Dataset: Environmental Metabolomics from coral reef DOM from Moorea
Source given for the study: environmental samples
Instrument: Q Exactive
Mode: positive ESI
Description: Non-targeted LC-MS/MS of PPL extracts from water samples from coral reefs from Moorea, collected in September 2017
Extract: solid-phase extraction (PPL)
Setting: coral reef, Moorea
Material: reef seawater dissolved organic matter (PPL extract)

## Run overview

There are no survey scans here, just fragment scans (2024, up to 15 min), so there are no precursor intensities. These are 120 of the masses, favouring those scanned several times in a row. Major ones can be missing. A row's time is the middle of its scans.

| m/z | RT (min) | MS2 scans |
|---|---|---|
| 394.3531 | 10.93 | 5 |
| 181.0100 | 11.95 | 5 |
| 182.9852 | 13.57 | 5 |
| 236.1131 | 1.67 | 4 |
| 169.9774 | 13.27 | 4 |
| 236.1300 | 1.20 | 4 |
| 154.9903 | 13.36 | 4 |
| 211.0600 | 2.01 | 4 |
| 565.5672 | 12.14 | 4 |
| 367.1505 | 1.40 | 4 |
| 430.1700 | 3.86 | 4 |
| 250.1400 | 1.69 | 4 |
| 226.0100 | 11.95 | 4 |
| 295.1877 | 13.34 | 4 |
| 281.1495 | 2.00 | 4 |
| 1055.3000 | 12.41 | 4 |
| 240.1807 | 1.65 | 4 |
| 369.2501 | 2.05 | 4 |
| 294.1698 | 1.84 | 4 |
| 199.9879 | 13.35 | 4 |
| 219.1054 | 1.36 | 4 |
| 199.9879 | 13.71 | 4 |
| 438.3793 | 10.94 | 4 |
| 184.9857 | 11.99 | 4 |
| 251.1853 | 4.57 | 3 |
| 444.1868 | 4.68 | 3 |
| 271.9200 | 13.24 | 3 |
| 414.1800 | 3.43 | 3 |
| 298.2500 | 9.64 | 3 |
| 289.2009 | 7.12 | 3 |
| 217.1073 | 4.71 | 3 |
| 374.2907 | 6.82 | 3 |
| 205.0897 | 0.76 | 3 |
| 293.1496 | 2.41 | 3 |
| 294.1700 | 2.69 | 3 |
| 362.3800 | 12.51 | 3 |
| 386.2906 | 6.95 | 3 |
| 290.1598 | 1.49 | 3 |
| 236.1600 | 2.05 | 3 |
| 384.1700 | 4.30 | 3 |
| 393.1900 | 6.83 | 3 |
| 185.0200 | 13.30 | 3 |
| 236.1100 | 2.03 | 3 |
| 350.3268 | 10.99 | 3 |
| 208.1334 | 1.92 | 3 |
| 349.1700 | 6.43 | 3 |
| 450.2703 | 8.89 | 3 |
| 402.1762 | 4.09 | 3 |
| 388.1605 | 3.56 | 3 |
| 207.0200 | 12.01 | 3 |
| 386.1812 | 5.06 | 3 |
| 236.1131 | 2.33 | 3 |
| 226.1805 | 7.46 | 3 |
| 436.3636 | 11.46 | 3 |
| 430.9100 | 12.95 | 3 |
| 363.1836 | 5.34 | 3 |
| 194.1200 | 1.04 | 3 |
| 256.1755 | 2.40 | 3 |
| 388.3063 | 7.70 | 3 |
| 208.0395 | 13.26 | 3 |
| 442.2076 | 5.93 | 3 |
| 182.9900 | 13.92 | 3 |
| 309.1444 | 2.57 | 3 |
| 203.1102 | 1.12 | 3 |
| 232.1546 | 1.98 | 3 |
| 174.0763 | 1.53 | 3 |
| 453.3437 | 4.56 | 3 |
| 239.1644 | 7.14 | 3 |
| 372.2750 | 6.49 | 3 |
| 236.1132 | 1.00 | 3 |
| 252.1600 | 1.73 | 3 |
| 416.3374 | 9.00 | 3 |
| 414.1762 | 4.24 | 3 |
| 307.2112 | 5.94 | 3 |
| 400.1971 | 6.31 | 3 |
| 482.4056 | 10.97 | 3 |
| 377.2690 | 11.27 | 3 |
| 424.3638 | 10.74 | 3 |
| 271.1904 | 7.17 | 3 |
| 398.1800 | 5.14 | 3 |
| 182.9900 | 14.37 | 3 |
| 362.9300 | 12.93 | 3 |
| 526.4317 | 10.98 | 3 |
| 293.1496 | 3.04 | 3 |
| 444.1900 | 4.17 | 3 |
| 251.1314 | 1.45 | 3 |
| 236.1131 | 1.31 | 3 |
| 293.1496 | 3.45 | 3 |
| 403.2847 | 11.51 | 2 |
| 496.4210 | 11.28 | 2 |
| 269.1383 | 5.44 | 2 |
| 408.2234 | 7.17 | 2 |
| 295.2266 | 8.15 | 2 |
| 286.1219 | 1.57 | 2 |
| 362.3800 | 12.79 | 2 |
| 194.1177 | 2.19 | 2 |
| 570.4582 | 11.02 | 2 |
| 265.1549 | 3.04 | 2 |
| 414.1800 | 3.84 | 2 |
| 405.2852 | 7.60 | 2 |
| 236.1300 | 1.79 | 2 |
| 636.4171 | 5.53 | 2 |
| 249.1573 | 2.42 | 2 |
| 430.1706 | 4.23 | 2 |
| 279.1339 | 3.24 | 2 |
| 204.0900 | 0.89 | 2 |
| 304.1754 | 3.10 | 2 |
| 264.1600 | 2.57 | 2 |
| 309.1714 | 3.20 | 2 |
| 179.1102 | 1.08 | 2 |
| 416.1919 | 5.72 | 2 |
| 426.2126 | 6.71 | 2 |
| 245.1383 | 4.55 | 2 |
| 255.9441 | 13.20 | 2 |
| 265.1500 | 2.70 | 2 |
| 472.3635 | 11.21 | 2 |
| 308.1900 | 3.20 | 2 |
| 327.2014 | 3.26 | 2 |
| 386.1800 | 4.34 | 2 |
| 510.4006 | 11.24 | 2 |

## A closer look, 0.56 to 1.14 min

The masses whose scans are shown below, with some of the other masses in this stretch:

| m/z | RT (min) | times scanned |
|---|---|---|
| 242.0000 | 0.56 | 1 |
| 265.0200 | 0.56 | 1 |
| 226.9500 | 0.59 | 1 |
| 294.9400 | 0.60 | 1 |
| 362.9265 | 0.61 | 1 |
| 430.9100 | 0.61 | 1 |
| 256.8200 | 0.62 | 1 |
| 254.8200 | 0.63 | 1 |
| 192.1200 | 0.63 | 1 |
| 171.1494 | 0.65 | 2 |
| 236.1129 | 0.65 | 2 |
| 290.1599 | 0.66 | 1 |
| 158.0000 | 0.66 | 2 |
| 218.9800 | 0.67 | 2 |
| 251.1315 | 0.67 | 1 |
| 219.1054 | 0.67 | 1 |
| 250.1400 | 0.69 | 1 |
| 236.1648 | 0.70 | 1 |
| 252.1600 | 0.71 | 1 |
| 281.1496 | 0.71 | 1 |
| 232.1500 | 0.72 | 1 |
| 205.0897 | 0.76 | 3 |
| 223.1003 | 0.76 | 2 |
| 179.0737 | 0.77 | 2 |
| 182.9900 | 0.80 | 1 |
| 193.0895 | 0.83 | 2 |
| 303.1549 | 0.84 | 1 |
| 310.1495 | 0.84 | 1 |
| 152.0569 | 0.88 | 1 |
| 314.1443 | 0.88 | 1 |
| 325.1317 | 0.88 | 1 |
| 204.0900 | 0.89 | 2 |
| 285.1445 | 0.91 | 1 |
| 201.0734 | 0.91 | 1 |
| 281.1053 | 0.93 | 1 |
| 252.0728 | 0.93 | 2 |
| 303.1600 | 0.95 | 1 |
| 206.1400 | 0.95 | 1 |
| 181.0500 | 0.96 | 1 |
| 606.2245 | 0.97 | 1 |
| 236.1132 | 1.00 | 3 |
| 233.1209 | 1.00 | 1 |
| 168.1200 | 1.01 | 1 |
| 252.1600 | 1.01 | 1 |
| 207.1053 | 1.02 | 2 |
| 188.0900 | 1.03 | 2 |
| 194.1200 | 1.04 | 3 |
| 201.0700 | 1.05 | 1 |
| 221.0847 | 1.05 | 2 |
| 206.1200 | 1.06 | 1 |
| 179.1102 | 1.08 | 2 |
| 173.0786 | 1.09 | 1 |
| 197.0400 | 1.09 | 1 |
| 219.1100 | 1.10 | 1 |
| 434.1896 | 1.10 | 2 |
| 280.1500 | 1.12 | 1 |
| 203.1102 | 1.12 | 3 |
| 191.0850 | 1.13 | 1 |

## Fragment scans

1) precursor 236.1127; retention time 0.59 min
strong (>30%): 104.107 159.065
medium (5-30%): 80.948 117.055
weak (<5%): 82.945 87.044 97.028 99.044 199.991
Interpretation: Ion formula C9H18NO6+; adduct and structure open.
Fragment ions: 99.044: C5H7O2+; 117.055: C5H9O3+; 159.065: C7H11O4+

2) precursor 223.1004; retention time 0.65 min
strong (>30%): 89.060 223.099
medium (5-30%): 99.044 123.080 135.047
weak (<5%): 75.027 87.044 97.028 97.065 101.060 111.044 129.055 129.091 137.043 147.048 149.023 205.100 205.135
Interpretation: Formula candidates: C9H19O4S+, score 0.59. The first would be C9H18O4S as [M+H]+. Under C9H19O4S+: assigned ions: 147.048 C6H11O2S+, 135.047 C5H11O2S+, 123.080 C8H11O+, 101.060 C5H9O2+, 99.044 C5H7O2+, 89.060 C4H9O2+, 87.044 C4H7O2+, 75.027 C3H7S+.

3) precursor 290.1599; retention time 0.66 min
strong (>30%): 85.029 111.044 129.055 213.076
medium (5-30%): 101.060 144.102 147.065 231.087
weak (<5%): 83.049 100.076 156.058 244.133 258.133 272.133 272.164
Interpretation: Lipid: CAR 6:1;O2 (C13H23NO6, [M+H]+).
Fragment ions: 83.049: C5H7O+; 85.029: C4H5O2+; 101.060: C5H9O2+; 111.044: C6H7O2+; 129.055: C6H9O3+; 144.102: C7H14NO2+; 147.065: C6H11O4+; 213.076: C10H13O5+; 231.087: C10H15O6+; 258.133: C12H20NO5+

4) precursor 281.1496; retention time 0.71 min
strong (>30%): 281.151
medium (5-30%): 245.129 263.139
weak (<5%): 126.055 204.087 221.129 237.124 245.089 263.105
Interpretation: Ion formula C14H21N2O4+; adduct and structure open.
Fragment ions: 126.055: C6H8NO2+; 221.129: C12H17N2O2+; 245.129: C14H17N2O2+; 263.139: C14H19N2O3+; 281.151: C14H21N2O4+ precursor
Candidates for C14H20N2O4 [M+H]+, with the chance of each: NCCCC(NC(Cc1ccccc1)C(=O)O)C(=O)O: 16%; 2,5-bis(propylamino)terephthalic acid, CCCNc1cc(C(=O)O)c(NCCC)cc1C(=O)O: 9%; none of these: 75%

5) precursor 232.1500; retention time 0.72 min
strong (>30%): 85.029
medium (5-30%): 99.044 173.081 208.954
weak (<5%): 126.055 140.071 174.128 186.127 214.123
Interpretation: Unknown.

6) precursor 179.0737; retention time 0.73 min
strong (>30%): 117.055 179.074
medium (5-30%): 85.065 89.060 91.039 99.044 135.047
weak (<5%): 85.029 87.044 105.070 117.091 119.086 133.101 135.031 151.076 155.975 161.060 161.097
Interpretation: Ion formula probably C7H15O3S+.
Fragment ions: 85.029: C4H5O2+; 85.065: C5H9O+; 87.044: C4H7O2+; 89.060: C4H9O2+; 91.039: C3H7O3+; 99.044: C5H7O2+; 117.055: C5H9O3+; 117.091: C6H13O2+; 135.047: C5H11O2S+; 179.074: C7H15O3S+ precursor

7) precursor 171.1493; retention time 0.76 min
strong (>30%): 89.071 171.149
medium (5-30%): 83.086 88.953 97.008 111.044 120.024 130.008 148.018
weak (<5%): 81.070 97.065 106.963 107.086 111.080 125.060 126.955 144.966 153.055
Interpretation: C9H19N2O+; most likely C9H18N2O as [M+H]+. No structure assigned.
Fragment ions: 81.070: C6H9+; 83.086: C6H11+; 89.071: C3H9N2O+; 97.065: C6H9O+; 107.086: C8H11+; 111.080: C7H11O+; 171.149: C9H19N2O+ precursor

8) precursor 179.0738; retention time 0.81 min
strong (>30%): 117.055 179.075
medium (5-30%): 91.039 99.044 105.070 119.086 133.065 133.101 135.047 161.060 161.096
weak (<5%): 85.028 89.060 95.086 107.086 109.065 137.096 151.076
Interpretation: Ion formula C7H15O3S+; adduct and structure open.
Fragment ions: 85.028: C4H5O2+; 89.060: C4H9O2+; 91.039: C3H7O3+; 95.086: C7H11+; 99.044: C5H7O2+; 109.065: C7H9O+; 117.055: C5H9O3+; 135.047: C5H11O2S+; 179.075: C7H15O3S+ precursor

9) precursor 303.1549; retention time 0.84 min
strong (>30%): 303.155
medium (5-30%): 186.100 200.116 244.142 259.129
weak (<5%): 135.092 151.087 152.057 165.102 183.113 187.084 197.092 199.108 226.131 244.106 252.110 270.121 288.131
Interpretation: C13H23N2O6+; most likely C13H22N2O6 as [M+H]+. No structure assigned. Class: Carboxylic acids and derivatives.
Fragment ions: 151.087: C8H11N2O+; 165.102: C9H13N2O+; 183.113: C9H15N2O2+; 197.092: C9H13N2O3+; 199.108: C9H15N2O3+; 259.129: C11H19N2O5+; 303.155: C13H23N2O6+ precursor
Candidates for C13H22N2O6 [M+H]+, with the chance of each: CN=C1CC(O)(CO)CC(NC(C(=O)O)C(C)O)=C1OC: 39%; COC1=C(NCC(C)O)CC(O)(CO)CC1=NCC(=O)O: 14%; Palythinol, COC1=C(NC(C)CO)CC(O)(CO)CC1=NCC(=O)O: 10%; none of these: 37%

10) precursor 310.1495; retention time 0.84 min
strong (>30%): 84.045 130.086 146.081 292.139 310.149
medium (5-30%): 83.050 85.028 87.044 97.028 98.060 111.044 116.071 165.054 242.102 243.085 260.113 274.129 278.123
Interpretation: Ion formula C12H24NO8+; adduct and structure open.
Fragment ions: 83.050: C5H7O+; 84.045: C4H6NO+; 85.028: C4H5O2+; 87.044: C4H7O2+; 97.028: C5H5O2+; 98.060: C5H8NO+; 111.044: C6H7O2+; 116.071: C5H10NO2+; 130.086: C6H12NO2+; 146.081: C6H12NO3+; 165.054: C9H9O3+; 242.102: C11H16NO5+; 260.113: C11H18NO6+; 274.129: C12H20NO6+; 278.123: C11H20NO7+; 292.139: C12H22NO7+; 310.149: C12H24NO8+ precursor

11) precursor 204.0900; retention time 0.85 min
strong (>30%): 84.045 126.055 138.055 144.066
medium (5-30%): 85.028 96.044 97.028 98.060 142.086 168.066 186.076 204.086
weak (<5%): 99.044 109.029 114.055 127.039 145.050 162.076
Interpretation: By mass alone: 138.055 C7H8NO2+, 98.060 C5H8NO+, 96.044 C5H6NO+, 84.045 C4H6NO+.

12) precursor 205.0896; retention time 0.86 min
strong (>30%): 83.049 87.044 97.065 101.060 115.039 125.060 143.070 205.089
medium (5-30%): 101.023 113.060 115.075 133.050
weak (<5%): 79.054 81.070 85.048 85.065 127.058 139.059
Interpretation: C9H17O3S+; most likely C9H17O3S as [M]+. No structure assigned. This scan alone may not settle the call.
Fragment ions: 79.054: C6H7+; 83.049: C5H7O+; 87.044: C4H7O2+; 97.065: C6H9O+; 101.023: C4H5O3+; 101.060: C5H9O2+; 113.060: C6H9O2+; 115.039: C5H7O3+; 115.075: C6H11O2+; 125.060: C7H9O2+; 143.070: C7H11O3+; 205.089: C9H17O3S+ precursor

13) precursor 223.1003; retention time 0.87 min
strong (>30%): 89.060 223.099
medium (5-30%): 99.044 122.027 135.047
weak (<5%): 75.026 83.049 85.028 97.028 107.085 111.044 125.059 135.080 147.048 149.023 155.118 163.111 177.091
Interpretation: Ion formula probably C9H19O4S+. Another ion of the same compound would help confirm this.
Fragment ions: 75.026: C3H7S+; 83.049: C5H7O+; 85.028: C4H5O2+; 89.060: C4H9O2+; 97.028: C5H5O2+; 99.044: C5H7O2+; 107.085: C8H11+; 111.044: C6H7O2+; 125.059: C7H9O2+; 135.047: C5H11O2S+; 135.080: C9H11O+; 147.048: C6H11O2S+; 223.099: C9H19O4S+ precursor

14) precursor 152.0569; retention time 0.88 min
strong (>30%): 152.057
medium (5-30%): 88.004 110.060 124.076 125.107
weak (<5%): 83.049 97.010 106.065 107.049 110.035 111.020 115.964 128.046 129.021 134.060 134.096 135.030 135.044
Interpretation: Ion formula probably C5H6N5O+.

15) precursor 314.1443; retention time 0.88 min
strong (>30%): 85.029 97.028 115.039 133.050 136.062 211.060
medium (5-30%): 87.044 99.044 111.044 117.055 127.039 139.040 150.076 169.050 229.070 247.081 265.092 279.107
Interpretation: C11H24NO9+; most likely C11H20O9 as [M+NH4]+. No structure assigned. Class: Organooxygen compounds.
Fragment ions: 85.029: C4H5O2+; 87.044: C4H7O2+; 97.028: C5H5O2+; 99.044: C5H7O2+; 111.044: C6H7O2+; 115.039: C5H7O3+; 117.055: C5H9O3+; 127.039: C6H7O3+; 133.050: C5H9O4+; 139.040: C7H7O3+; 150.076: C5H12NO4+; 169.050: C8H9O4+; 211.060: C10H11O5+; 229.070: C10H13O6+; 247.081: C10H15O7+; 265.092: C10H17O8+; 279.107: C11H19O8+

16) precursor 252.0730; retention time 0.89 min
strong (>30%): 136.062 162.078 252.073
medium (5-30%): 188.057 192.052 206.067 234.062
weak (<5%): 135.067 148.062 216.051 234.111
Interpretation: Likely 2-(9H-purin-6-ylamino)butanedioic acid, O=C(O)CC(Nc1ncnc2[nH]cnc12)C(=O)O (C9H9N5O4, [M+H]+). Class: Carboxylic acids and derivatives.
Fragment ions: 136.062: C5H6N5+ protonated adenine; 148.062: C6H6N5+; 162.078: C7H8N5+; 188.057: C8H6N5O+; 192.052: C7H6N5O2+ (*C(Nc1ncnc2[nH]cnc12)C(=O)O); 206.067: C8H8N5O2+; 234.062: C9H8N5O3+; 252.073: C9H10N5O4+ precursor
Candidates for C9H9N5O4 [M+H]+, with the chance of each: 2-(9H-purin-6-ylamino)butanedioic acid, O=C(O)CC(Nc1ncnc2[nH]cnc12)C(=O)O: 71%; none of these: 29%

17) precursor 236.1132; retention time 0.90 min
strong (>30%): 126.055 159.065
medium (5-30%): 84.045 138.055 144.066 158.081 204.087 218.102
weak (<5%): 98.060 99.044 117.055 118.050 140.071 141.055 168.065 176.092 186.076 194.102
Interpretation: C9H18NO6+; most likely C9H17NO6 as [M+H]+. No structure assigned.
Fragment ions: 84.045: C4H6NO+; 98.060: C5H8NO+; 117.055: C5H9O3+; 126.055: C6H8NO2+; 138.055: C7H8NO2+; 144.066: C6H10NO3+; 158.081: C7H12NO3+; 159.065: C7H11O4+; 204.087: C8H14NO5+; 218.102: C9H16NO5+

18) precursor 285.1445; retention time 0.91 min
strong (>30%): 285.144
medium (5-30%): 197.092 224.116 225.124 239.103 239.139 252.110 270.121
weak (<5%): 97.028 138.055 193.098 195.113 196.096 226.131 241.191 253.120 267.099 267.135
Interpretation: Ion formula C13H21N2O5+; adduct and structure open. Class: Carboxylic acids and derivatives.
Fragment ions: 97.028: C5H5O2+; 138.055: C7H8NO2+; 195.113: C10H15N2O2+; 196.096: C10H14NO3+; 197.092: C9H13N2O3+; 224.116: C11H16N2O3+•; 225.124: C11H17N2O3+; 226.131: C11H18N2O3+•; 239.103: C11H15N2O4+; 239.139: C12H19N2O3+; 252.110: C12H16N2O4+•; 267.135: C13H19N2O4+; 270.121: C12H18N2O5+•; 285.144: C13H21N2O5+ precursor

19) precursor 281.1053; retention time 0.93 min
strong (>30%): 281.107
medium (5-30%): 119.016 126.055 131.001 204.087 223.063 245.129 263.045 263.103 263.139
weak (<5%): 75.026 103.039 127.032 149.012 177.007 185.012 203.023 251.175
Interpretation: Ion formula probably C14H18ClN2O2+.

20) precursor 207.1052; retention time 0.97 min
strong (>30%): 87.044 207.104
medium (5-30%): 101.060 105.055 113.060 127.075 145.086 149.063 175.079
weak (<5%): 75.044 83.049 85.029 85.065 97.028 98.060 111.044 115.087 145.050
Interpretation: Formula candidates: C9H19O3S+, score 0.79. The first would be C9H18O3S as [M+H]+. Under C9H19O3S+: assigned ions: 175.079 C8H15O2S+, 149.063 C6H13O2S+, 145.086 C7H13O3+, 127.075 C7H11O2+, 113.060 C6H9O2+, 105.055 C4H9O3+, 101.060 C5H9O2+, 97.028 C5H5O2+, 87.044 C4H7O2+, 85.065 C5H9O+. Neutral losses: CH4O to 175.079.

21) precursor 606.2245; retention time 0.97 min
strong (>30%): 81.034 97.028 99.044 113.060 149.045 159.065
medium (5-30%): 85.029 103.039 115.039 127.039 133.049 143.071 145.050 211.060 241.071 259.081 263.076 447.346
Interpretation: C22H40NO18+; most likely C22H36O18 as [M+NH4]+. No structure assigned.
Fragment ions: 81.034: C5H5O+; 85.029: C4H5O2+; 97.028: C5H5O2+; 99.044: C5H7O2+; 103.039: C4H7O3+; 113.060: C6H9O2+; 115.039: C5H7O3+; 127.039: C6H7O3+; 133.049: C5H9O4+; 143.071: C7H11O3+; 145.050: C6H9O4+; 149.045: C5H9O5+; 159.065: C7H11O4+; 211.060: C10H11O5+; 241.071: C11H13O6+; 259.081: C11H15O7+; 263.076: C10H15O8+

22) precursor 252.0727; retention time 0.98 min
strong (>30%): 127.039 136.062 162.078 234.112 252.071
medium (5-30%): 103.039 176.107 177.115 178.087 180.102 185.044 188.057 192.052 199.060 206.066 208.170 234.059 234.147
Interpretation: [M+H]+ of C9H9N5O4; best candidate, uncertain: 2-(9H-purin-6-ylamino)butanedioic acid, O=C(O)CC(Nc1ncnc2[nH]cnc12)C(=O)O. Class: Carboxylic acids and derivatives.
Fragment ions: 103.039: C4H7O3+; 127.039: C6H7O3+; 136.062: C5H6N5+; 162.078: C7H8N5+; 188.057: C8H6N5O+; 192.052: C7H6N5O2+; 199.060: C7H9N3O4+•; 252.071: C9H10N5O4+ precursor
Candidates for C9H9N5O4 [M+H]+, with the chance of each: 2-(9H-purin-6-ylamino)butanedioic acid, O=C(O)CC(Nc1ncnc2[nH]cnc12)C(=O)O: 52%; none of these: 48%

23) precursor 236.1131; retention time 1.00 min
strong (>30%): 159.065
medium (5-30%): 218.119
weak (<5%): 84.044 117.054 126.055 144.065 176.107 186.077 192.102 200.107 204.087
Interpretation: Likely triacetin, CC(=O)OCC(COC(C)=O)OC(C)=O (C9H14O6, [M+NH4]+).
Fragment ions: 159.065: C7H11O4+
Candidates for C9H14O6 [M+NH4]+, with the chance of each: triacetin, CC(=O)OCC(COC(C)=O)OC(C)=O: 80%; 1,1-diacetyloxypropan-2-yl acetate, CC(=O)OC(C)C(OC(C)=O)OC(C)=O: 4%; none of these: 16%

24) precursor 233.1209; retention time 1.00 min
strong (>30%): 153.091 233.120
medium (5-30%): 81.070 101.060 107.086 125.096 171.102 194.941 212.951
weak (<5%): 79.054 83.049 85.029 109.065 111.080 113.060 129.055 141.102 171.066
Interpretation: Formula candidates: C11H21O3S+, score 0.40. By mass alone: 129.055 C6H9O3+, 125.096 C8H13O+, 113.060 C6H9O2+, 111.080 C7H11O+, 101.060 C5H9O2+, 85.029 C4H5O2+, 83.049 C5H7O+, 81.070 C6H9+.

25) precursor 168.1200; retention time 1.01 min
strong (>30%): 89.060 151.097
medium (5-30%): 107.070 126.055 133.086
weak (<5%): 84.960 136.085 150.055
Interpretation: Not annotated.

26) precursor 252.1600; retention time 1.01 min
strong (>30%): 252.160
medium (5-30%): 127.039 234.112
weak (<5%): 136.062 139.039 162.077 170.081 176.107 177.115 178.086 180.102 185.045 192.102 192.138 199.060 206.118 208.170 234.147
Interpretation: Ion formula probably C14H22NO3+. This scan alone may not settle the call.
Fragment ions: 127.039: C6H7O3+; 139.039: C7H7O3+; 170.081: C8H12NO3+; 176.107: C11H14NO+; 178.086: C10H12NO2+; 180.102: C10H14NO2+; 192.102: C11H14NO2+; 192.138: C12H18NO+; 206.118: C12H16NO2+; 208.170: C13H22NO+; 252.160: C14H22NO3+ precursor

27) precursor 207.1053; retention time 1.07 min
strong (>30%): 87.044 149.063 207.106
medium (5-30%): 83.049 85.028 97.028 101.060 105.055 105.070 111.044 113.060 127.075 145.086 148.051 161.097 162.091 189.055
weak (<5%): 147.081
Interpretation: Ion formula probably C9H19O3S+. Another ion of the same compound would help confirm this.
Fragment ions: 83.049: C5H7O+; 85.028: C4H5O2+; 87.044: C4H7O2+; 97.028: C5H5O2+; 101.060: C5H9O2+; 105.055: C4H9O3+; 105.070: C8H9+; 111.044: C6H7O2+; 113.060: C6H9O2+; 127.075: C7H11O2+; 145.086: C7H13O3+; 149.063: C6H13O2S+; 207.106: C9H19O3S+ precursor

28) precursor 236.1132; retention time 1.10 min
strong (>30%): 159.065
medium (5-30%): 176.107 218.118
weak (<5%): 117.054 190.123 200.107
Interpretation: Likely triacetin, CC(=O)OCC(COC(C)=O)OC(C)=O (C9H14O6, [M+NH4]+).
Fragment ions: 159.065: C7H11O4+
Candidates for C9H14O6 [M+NH4]+, with the chance of each: triacetin, CC(=O)OCC(COC(C)=O)OC(C)=O: 81%; 1,1-diacetyloxypropan-2-yl acetate, CC(=O)OC(C)C(OC(C)=O)OC(C)=O: 4%; none of these: 15%

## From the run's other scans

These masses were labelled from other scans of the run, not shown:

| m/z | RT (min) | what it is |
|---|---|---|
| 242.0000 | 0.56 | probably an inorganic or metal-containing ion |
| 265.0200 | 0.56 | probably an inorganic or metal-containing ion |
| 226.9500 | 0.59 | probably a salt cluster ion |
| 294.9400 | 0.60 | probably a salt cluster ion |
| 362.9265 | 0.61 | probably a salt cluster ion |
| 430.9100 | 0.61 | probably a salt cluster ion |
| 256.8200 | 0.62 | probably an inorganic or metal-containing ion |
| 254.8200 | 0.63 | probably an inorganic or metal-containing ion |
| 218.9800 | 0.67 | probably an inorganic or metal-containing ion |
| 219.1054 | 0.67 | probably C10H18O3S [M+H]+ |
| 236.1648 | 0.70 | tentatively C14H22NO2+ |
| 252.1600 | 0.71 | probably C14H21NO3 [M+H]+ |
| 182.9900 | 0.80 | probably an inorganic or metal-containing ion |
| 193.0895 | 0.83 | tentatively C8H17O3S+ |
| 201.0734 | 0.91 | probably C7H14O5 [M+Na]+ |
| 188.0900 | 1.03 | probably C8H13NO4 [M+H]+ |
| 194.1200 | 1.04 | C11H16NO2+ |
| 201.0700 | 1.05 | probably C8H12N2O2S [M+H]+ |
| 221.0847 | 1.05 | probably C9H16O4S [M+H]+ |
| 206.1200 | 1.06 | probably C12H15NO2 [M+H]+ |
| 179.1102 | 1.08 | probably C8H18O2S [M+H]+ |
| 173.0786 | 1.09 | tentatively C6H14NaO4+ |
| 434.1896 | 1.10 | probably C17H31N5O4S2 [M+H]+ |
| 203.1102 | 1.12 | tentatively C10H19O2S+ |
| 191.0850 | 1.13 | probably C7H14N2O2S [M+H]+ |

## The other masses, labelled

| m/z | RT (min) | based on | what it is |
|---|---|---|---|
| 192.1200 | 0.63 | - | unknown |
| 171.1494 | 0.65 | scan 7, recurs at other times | probably C9H18N2O [M+H]+ (perhaps background, or a peak's tail) |
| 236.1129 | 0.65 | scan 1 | C9H18NO6+ |
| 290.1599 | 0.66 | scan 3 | CAR 6:1;O2, C13H23NO6 [M+H]+ |
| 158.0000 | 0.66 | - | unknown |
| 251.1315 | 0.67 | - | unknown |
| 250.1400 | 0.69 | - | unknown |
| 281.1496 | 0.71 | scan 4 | C14H21N2O4+ |
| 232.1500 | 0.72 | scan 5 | unknown |
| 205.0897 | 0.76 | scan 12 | probably C9H17O3S [M]+ |
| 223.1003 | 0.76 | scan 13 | tentatively C9H19O4S+ |
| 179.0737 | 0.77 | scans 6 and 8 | tentatively C7H15O3S+ |
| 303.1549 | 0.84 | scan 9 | probably C13H22N2O6 [M+H]+ |
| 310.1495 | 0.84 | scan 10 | C12H24NO8+ |
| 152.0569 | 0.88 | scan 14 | tentatively C5H6N5O+ |
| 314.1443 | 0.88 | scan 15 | probably C11H20O9 [M+NH4]+ |
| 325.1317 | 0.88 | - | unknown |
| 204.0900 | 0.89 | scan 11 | unknown |
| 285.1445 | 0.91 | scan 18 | C13H21N2O5+ |
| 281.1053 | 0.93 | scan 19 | tentatively C14H18ClN2O2+ |
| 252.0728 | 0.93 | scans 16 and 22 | likely 2-(9H-purin-6-ylamino)butanedioic acid, C9H9N5O4 [M+H]+ |
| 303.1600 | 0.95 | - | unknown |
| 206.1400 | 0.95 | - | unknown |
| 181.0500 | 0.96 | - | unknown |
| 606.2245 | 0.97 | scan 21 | probably C22H36O18 [M+NH4]+ |
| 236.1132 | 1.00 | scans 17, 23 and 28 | likely triacetin, C9H14O6 [M+NH4]+ |
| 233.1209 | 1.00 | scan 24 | unknown |
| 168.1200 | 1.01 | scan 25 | unknown |
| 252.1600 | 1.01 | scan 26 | tentatively C14H22NO3+ |
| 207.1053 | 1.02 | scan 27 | tentatively C9H19O3S+ |
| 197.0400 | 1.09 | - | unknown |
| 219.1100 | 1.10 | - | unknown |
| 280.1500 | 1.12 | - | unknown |